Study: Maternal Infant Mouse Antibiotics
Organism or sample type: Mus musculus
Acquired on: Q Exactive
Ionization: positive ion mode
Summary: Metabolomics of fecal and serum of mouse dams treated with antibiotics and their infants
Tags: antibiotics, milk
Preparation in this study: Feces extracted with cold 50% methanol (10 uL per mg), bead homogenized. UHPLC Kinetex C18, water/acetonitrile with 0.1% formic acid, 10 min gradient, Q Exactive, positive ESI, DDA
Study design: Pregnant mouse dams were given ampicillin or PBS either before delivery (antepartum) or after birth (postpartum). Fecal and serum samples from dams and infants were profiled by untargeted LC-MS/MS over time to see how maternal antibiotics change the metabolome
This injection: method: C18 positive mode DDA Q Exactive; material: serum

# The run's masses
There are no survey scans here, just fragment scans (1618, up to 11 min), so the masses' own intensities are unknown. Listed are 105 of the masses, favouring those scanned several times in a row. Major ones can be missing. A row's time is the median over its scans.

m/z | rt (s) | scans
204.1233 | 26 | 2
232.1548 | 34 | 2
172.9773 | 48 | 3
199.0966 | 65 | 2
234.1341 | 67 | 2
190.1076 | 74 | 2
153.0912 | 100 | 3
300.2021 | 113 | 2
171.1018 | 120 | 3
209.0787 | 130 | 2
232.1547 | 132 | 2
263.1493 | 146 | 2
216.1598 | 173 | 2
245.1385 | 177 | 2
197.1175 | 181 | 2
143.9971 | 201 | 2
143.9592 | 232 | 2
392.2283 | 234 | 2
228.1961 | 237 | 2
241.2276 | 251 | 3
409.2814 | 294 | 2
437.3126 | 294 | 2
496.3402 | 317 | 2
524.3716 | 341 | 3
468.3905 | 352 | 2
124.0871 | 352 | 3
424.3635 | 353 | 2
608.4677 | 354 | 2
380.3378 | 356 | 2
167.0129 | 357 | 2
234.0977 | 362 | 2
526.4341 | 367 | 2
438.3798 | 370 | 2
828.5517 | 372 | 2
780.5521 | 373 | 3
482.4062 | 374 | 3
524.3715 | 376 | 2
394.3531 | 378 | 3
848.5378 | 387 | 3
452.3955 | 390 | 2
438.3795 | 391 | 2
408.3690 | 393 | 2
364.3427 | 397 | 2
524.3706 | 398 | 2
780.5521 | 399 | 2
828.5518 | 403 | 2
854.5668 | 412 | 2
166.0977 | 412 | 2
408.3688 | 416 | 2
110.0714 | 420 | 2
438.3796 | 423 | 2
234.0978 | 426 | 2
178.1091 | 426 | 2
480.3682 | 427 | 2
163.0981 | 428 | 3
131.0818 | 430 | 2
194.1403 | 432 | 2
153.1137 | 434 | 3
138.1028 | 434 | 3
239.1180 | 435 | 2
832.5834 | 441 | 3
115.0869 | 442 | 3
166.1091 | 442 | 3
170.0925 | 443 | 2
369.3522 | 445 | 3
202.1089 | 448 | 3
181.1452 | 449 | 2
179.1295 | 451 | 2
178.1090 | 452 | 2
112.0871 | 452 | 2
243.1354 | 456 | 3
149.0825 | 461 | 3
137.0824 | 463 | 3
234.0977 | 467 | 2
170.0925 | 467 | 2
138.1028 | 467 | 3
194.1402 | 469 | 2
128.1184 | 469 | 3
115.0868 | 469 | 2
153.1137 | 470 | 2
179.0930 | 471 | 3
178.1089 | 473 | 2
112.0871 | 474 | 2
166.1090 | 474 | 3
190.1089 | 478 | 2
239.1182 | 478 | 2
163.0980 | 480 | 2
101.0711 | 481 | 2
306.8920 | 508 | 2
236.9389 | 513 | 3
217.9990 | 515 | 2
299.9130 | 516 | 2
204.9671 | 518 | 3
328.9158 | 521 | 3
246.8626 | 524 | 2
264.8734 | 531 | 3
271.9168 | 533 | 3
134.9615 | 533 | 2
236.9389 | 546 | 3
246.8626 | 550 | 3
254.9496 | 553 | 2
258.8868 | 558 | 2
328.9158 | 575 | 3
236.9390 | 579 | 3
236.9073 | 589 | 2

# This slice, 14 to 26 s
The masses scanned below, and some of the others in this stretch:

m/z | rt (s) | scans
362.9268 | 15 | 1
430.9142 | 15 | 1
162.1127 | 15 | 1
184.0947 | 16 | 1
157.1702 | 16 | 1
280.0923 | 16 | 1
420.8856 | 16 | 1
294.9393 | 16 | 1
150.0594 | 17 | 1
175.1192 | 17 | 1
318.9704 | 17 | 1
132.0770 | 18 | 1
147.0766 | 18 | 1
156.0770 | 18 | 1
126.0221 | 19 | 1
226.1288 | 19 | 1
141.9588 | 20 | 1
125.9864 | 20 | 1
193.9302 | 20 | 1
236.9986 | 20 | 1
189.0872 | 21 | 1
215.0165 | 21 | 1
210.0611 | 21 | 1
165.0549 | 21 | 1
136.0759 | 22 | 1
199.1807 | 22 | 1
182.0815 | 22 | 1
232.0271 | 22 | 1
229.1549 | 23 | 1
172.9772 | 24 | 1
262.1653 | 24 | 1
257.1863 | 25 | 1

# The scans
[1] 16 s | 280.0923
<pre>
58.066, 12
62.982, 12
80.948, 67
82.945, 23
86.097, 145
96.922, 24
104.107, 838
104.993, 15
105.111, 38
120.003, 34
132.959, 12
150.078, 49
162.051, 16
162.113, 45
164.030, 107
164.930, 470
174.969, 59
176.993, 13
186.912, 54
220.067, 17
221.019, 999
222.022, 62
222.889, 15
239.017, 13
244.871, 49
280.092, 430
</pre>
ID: [M+Na]+ of C8H20NO6P; best candidate, uncertain: Glycero-3-phosphocholine, C[N+](C)(C)CCOP(=O)([O-])OCC(O)CO. Confidence 0.52. Likely class: Glycerophospholipids. A better scan would help confirm this.
Structure candidates for C8H20NO6P [M+Na]+, most likely first:
  0.52 Glycero-3-phosphocholine, C[N+](C)(C)CCOP(=O)([O-])OCC(O)CO
  0.06 beta-glycerylphosphocholine, C[N+](C)(C)CCOP(=O)([O-])OC(CO)CO
  0.42 other
Assigned peaks:
  86.097 C5H12N+ loss of C3H8NaO6P
  104.107 C5H14NO+ loss of C3H6NaO5P
  162.113 C7H16NO3+ loss of CH4NaO3P
  221.019 C5H11NaO6P+ loss of C3H9N
  280.092 precursor

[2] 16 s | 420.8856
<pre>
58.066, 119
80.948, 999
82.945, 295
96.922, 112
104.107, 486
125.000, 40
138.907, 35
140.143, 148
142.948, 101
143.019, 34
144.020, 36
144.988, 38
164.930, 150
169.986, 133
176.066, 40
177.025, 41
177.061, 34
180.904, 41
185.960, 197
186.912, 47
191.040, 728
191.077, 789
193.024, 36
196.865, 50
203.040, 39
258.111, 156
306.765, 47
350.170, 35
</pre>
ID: Small ions: 140.143 C9H18N+, 104.107 C5H14NO+, 58.066 C3H8N+.

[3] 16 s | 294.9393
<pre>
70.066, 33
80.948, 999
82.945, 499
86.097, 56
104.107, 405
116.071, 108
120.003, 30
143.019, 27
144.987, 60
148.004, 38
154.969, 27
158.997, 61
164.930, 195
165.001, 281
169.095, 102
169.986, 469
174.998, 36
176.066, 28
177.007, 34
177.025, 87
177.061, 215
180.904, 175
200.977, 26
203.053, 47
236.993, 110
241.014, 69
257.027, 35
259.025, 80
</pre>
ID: Likely salt cluster ion. A better scan would help confirm this. Confidence 0.78.

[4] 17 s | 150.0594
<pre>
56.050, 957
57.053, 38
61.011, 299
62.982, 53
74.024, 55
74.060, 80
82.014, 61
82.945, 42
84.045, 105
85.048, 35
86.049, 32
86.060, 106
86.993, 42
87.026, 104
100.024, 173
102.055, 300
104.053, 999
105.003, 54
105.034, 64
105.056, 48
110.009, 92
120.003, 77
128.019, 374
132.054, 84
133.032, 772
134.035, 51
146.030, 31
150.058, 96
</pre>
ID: Losses from the precursor: NH3 to 133.032, CH2O2 to 104.053, CH4S to 102.055. Small ions: 102.055 C4H8NO2+, 86.060 C4H8NO+, 74.060 C3H8NO+, 74.024 C2H4NO2+, 56.050 C3H6N+.

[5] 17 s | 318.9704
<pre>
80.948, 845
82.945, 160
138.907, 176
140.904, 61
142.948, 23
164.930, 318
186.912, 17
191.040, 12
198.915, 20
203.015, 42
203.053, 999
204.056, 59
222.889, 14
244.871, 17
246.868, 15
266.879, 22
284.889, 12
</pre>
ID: Likely inorganic or metal-containing ion. A better scan would help confirm this. Confidence 0.78.

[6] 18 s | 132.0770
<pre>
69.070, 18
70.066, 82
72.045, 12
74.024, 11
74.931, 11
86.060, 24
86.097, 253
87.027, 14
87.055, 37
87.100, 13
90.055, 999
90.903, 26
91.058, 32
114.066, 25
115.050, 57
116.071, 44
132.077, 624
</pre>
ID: [M+H]+ of C4H9N3O2, probably Creatine, CN(CC(=O)O)C(=N)N. Confidence 0.89.
Structure candidates for C4H9N3O2 [M+H]+, most likely first:
  0.89 Creatine, CN(CC(=O)O)C(=N)N
  0.11 other
Assigned peaks:
  90.055 C3H8NO2+ loss of CH2N2
  115.050 C4H7N2O2+ loss of NH3
  132.077 precursor

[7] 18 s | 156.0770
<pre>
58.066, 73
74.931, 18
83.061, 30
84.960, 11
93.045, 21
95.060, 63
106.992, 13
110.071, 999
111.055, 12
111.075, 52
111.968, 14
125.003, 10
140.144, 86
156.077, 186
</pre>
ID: [M+H]+ of C6H9N3O2, probably histidine, NC(Cc1c[nH]cn1)C(=O)O. Confidence 0.77.
Structure candidates for C6H9N3O2 [M+H]+, most likely first:
  0.77 histidine, NC(Cc1c[nH]cn1)C(=O)O
  0.23 other
Assigned peaks:
  58.066 C3H8N+ loss of C3H2N2O2
  95.060 C5H7N2+ loss of CH3NO2
  110.071 C5H8N3+ histidine immonium
  156.077 precursor

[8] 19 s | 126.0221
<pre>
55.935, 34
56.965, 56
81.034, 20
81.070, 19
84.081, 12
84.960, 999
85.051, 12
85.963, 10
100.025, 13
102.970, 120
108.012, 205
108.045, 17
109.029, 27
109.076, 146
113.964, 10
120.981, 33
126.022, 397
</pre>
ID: Composition C2H8NO3S+; not identified further. Much of the strong signal is not assigned to this ion.

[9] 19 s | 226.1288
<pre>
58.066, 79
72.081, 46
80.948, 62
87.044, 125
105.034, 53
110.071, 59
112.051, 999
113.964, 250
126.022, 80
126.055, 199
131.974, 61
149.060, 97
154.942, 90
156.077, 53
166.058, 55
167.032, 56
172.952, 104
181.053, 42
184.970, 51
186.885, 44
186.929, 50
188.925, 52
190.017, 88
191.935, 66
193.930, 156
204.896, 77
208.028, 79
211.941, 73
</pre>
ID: Composition C8H20NO6+; not identified further. A better scan would help confirm this.

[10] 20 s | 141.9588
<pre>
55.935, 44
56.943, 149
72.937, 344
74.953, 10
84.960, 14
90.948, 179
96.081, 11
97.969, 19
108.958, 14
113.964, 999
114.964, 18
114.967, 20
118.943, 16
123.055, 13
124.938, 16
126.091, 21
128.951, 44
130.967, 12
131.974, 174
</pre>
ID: Likely inorganic or metal-containing ion. Confidence 0.80.

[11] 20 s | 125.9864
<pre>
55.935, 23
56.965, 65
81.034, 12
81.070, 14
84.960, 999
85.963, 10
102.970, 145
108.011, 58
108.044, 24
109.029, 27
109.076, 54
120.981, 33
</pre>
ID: Probably not a sample metabolite as such: calcium adduct ion, CaC3H4NO2+. Confidence 0.65.

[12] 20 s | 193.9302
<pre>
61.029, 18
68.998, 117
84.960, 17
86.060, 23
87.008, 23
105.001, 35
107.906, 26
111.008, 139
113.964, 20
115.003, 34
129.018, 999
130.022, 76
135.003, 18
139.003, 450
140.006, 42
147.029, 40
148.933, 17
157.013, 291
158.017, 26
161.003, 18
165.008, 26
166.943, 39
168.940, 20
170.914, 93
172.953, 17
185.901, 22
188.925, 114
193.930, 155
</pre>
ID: Unassigned.

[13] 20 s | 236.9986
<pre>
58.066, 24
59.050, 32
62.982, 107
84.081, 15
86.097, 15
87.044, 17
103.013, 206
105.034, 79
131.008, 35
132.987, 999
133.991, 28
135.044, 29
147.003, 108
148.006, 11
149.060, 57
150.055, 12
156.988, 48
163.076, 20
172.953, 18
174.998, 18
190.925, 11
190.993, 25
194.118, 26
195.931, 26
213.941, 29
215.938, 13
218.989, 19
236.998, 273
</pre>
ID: Likely inorganic or metal-containing ion. Confidence 0.80.

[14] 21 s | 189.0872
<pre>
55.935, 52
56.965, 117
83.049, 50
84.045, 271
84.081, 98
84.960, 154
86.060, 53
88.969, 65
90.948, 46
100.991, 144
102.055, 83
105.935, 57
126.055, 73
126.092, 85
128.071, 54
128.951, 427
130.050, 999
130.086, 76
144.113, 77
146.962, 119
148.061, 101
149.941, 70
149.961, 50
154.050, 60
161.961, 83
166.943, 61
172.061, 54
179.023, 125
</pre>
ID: Likely formula C7H12N2O4 ([M+H]+, ion C7H13N2O4+). Confidence 0.76. Likely class: Carboxylic acids and derivatives.
Structure candidates for C7H12N2O4 [M+H]+, most likely first:
  0.28 Aceglutamide, CC(=O)NC(CCC(N)=O)C(=O)O
  0.03 2-(methyliminomethylamino)pentanedioic acid, CN=CNC(CCC(=O)O)C(=O)O
  0.69 other
Assigned peaks:
  83.049 C5H7O+ loss of C2H6N2O3
  84.045 C4H6NO+ loss of C3H7NO3
  84.081 C5H10N+ loss of C2H3NO4
  86.060 C4H8NO+ loss of C3H5NO3
  102.055 C4H8NO2+ loss of C3H5NO2
  126.055 C6H8NO2+ loss of CH5NO2
  128.071 C6H10NO2+ loss of CH3NO2
  130.050 C5H8NO3+ loss of C2H5NO
  130.086 C6H12NO2+ loss of CHNO2
  148.061 C5H10NO4+ loss of C2H3N
  154.050 C7H8NO3+ loss of H2O + NH3
  172.061 C7H10NO4+ loss of NH3

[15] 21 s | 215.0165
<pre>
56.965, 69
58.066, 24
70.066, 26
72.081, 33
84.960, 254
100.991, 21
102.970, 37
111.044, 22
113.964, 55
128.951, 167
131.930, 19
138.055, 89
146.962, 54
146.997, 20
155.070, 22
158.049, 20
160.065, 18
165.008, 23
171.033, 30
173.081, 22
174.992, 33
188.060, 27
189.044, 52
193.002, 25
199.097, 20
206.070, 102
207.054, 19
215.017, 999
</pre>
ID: No annotation.

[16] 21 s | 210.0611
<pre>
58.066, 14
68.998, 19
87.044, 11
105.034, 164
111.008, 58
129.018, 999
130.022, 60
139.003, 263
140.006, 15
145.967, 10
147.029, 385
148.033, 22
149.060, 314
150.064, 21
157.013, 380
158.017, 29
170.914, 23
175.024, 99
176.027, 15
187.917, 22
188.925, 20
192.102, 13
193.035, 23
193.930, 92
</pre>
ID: [M+NH4]+ of C6H8O7, probably Citric acid, O=C(O)CC(O)(CC(=O)O)C(=O)O. Confidence 0.72. Likely class: Carboxylic acids and derivatives.
Structure candidates for C6H8O7 [M+NH4]+, most likely first:
  0.72 Citric acid, O=C(O)CC(O)(CC(=O)O)C(=O)O
  0.11 2-(dioxiran-3-ylmethyl)-2-hydroxybutanedioic acid, O=C(O)CC(O)(CC1OO1)C(=O)O
  0.04 2-[(3R)-3,5,5-trihydroxy-2-oxooxolan-3-yl]acetic acid, O=C(O)CC1(O)CC(O)(O)OC1=O
  0.04 2-(1-hydroperoxyethenyl)-2-hydroxybutanedioic acid, C=C(OO)C(O)(CC(=O)O)C(=O)O
  0.09 other
Assigned peaks:
  111.008 C5H3O3+
  129.018 C5H5O4+
  147.029 C5H7O5+ loss of CH5NO2
  157.013 C6H5O5+ loss of 2 H2O + NH3
  175.024 C6H7O6+ loss of H2O + NH3

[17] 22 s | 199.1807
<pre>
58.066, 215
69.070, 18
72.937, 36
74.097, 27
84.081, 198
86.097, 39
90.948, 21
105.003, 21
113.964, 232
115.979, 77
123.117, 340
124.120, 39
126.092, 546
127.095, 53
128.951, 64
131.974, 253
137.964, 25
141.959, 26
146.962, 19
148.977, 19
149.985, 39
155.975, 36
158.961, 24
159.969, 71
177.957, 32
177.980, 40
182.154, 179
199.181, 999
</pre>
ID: [M+H]+ of C11H22N2O; best candidate, uncertain: N-(2,2,6,6-tetramethylpiperidin-4-yl)acetamide, CC(=O)NC1CC(C)(C)NC(C)(C)C1. Confidence 0.61.
Structure candidates for C11H22N2O [M+H]+, most likely first:
  0.61 N-(2,2,6,6-tetramethylpiperidin-4-yl)acetamide, CC(=O)NC1CC(C)(C)NC(C)(C)C1
  0.39 other
Assigned peaks:
  58.066 C3H8N+ loss of C8H15NO
  74.097 C4H12N+ loss of C7H11NO
  84.081 C5H10N+ loss of C6H13NO
  86.097 C5H12N+ loss of C6H11NO
  123.117 C9H15+ loss of C2H8N2O
  126.092 C7H12NO+ loss of C4H11N
  182.154 C11H20NO+ loss of NH3
  199.181 precursor

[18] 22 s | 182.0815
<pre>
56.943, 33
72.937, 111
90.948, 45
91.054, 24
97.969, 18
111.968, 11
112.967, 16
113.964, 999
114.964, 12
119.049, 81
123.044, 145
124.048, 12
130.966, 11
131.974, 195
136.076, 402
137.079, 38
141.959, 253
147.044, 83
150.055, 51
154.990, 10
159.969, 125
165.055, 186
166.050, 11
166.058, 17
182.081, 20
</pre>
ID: Composition C9H12NO3+; not identified further. Much of the strong signal is not assigned to this ion.

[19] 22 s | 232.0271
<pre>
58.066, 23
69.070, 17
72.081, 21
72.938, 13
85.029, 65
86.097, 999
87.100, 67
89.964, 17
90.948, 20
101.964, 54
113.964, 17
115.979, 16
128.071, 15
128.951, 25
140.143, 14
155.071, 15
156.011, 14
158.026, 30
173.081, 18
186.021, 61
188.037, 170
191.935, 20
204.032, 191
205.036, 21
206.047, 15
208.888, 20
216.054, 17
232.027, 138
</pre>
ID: Losses from the precursor: CO to 204.032, CO2 to 188.037. Small ions: 85.029 C4H5O2+.

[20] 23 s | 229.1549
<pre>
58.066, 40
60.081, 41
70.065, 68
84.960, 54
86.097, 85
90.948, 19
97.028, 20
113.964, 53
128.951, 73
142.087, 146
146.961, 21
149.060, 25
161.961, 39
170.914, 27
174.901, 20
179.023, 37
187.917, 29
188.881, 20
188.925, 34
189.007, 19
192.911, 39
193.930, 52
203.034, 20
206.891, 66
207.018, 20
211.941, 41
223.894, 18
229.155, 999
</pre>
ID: Ion formula probably C11H21N2O3+.

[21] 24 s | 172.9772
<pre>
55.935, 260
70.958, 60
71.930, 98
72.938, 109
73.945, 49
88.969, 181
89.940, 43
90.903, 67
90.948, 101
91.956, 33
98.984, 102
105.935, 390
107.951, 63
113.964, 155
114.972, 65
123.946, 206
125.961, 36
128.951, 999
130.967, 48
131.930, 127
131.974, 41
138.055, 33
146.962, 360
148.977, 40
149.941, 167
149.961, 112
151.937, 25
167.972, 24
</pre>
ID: Likely inorganic or metal-containing ion. Confidence 0.80.

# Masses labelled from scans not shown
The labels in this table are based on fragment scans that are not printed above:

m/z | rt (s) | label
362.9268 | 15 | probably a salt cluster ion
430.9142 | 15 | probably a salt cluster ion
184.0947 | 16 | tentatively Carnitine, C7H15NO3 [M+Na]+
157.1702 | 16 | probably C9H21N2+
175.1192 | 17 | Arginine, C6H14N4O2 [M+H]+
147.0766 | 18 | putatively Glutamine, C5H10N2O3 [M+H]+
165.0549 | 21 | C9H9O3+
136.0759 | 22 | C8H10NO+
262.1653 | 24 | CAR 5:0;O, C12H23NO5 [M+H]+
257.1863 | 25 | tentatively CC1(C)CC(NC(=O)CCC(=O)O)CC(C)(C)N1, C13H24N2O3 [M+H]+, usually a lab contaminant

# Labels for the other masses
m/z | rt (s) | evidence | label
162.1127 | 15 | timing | probably [M+H]+ of the molecule that gives 184.0947 (tentatively Carnitine)
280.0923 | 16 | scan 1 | tentatively Glycero-3-phosphocholine, C8H20NO6P [M+Na]+
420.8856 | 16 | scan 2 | no label
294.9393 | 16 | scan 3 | probably a salt cluster ion
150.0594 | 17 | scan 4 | no label
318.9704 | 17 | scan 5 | probably an inorganic or metal-containing ion
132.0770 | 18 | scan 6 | likely Creatine, C4H9N3O2 [M+H]+
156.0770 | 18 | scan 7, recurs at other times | likely histidine, C6H9N3O2 [M+H]+ (perhaps background, or a peak's tail)
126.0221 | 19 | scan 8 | probably C2H8NO3S+ (the spectrum may be mixed)
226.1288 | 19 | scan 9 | probably C8H20NO6+
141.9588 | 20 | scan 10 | probably an inorganic or metal-containing ion
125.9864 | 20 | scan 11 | probably a calcium adduct ion
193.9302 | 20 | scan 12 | no label
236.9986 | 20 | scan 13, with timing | probably [M+2Na-H]+ of the molecule that gives 210.0611 (likely Citric acid)
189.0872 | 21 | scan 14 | probably C7H12N2O4 [M+H]+
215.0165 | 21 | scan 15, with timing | probably [M+Na]+ of the molecule that gives 210.0611 (likely Citric acid)
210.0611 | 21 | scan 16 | likely Citric acid, C6H8O7 [M+NH4]+
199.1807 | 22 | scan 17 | tentatively N-(2,2,6,6-tetramethylpiperidin-4-yl)acetamide, C11H22N2O [M+H]+, usually a lab contaminant
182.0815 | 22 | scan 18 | probably C9H12NO3+ (the spectrum may be mixed)
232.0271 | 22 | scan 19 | no label
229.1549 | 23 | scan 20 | tentatively C11H21N2O3+
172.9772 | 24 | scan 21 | probably an inorganic or metal-containing ion

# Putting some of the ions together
- At 16 s, 2 masses probably come from one molecule, tentatively Carnitine (C7H15NO3): 184.0947 [M+Na]+ and 162.1127 [M+H]+.
- At 21 s, 3 masses probably come from one molecule, likely Citric acid (C6H8O7): 210.0611 [M+NH4]+, 215.0165 [M+Na]+ and 236.9986 [M+2Na-H]+.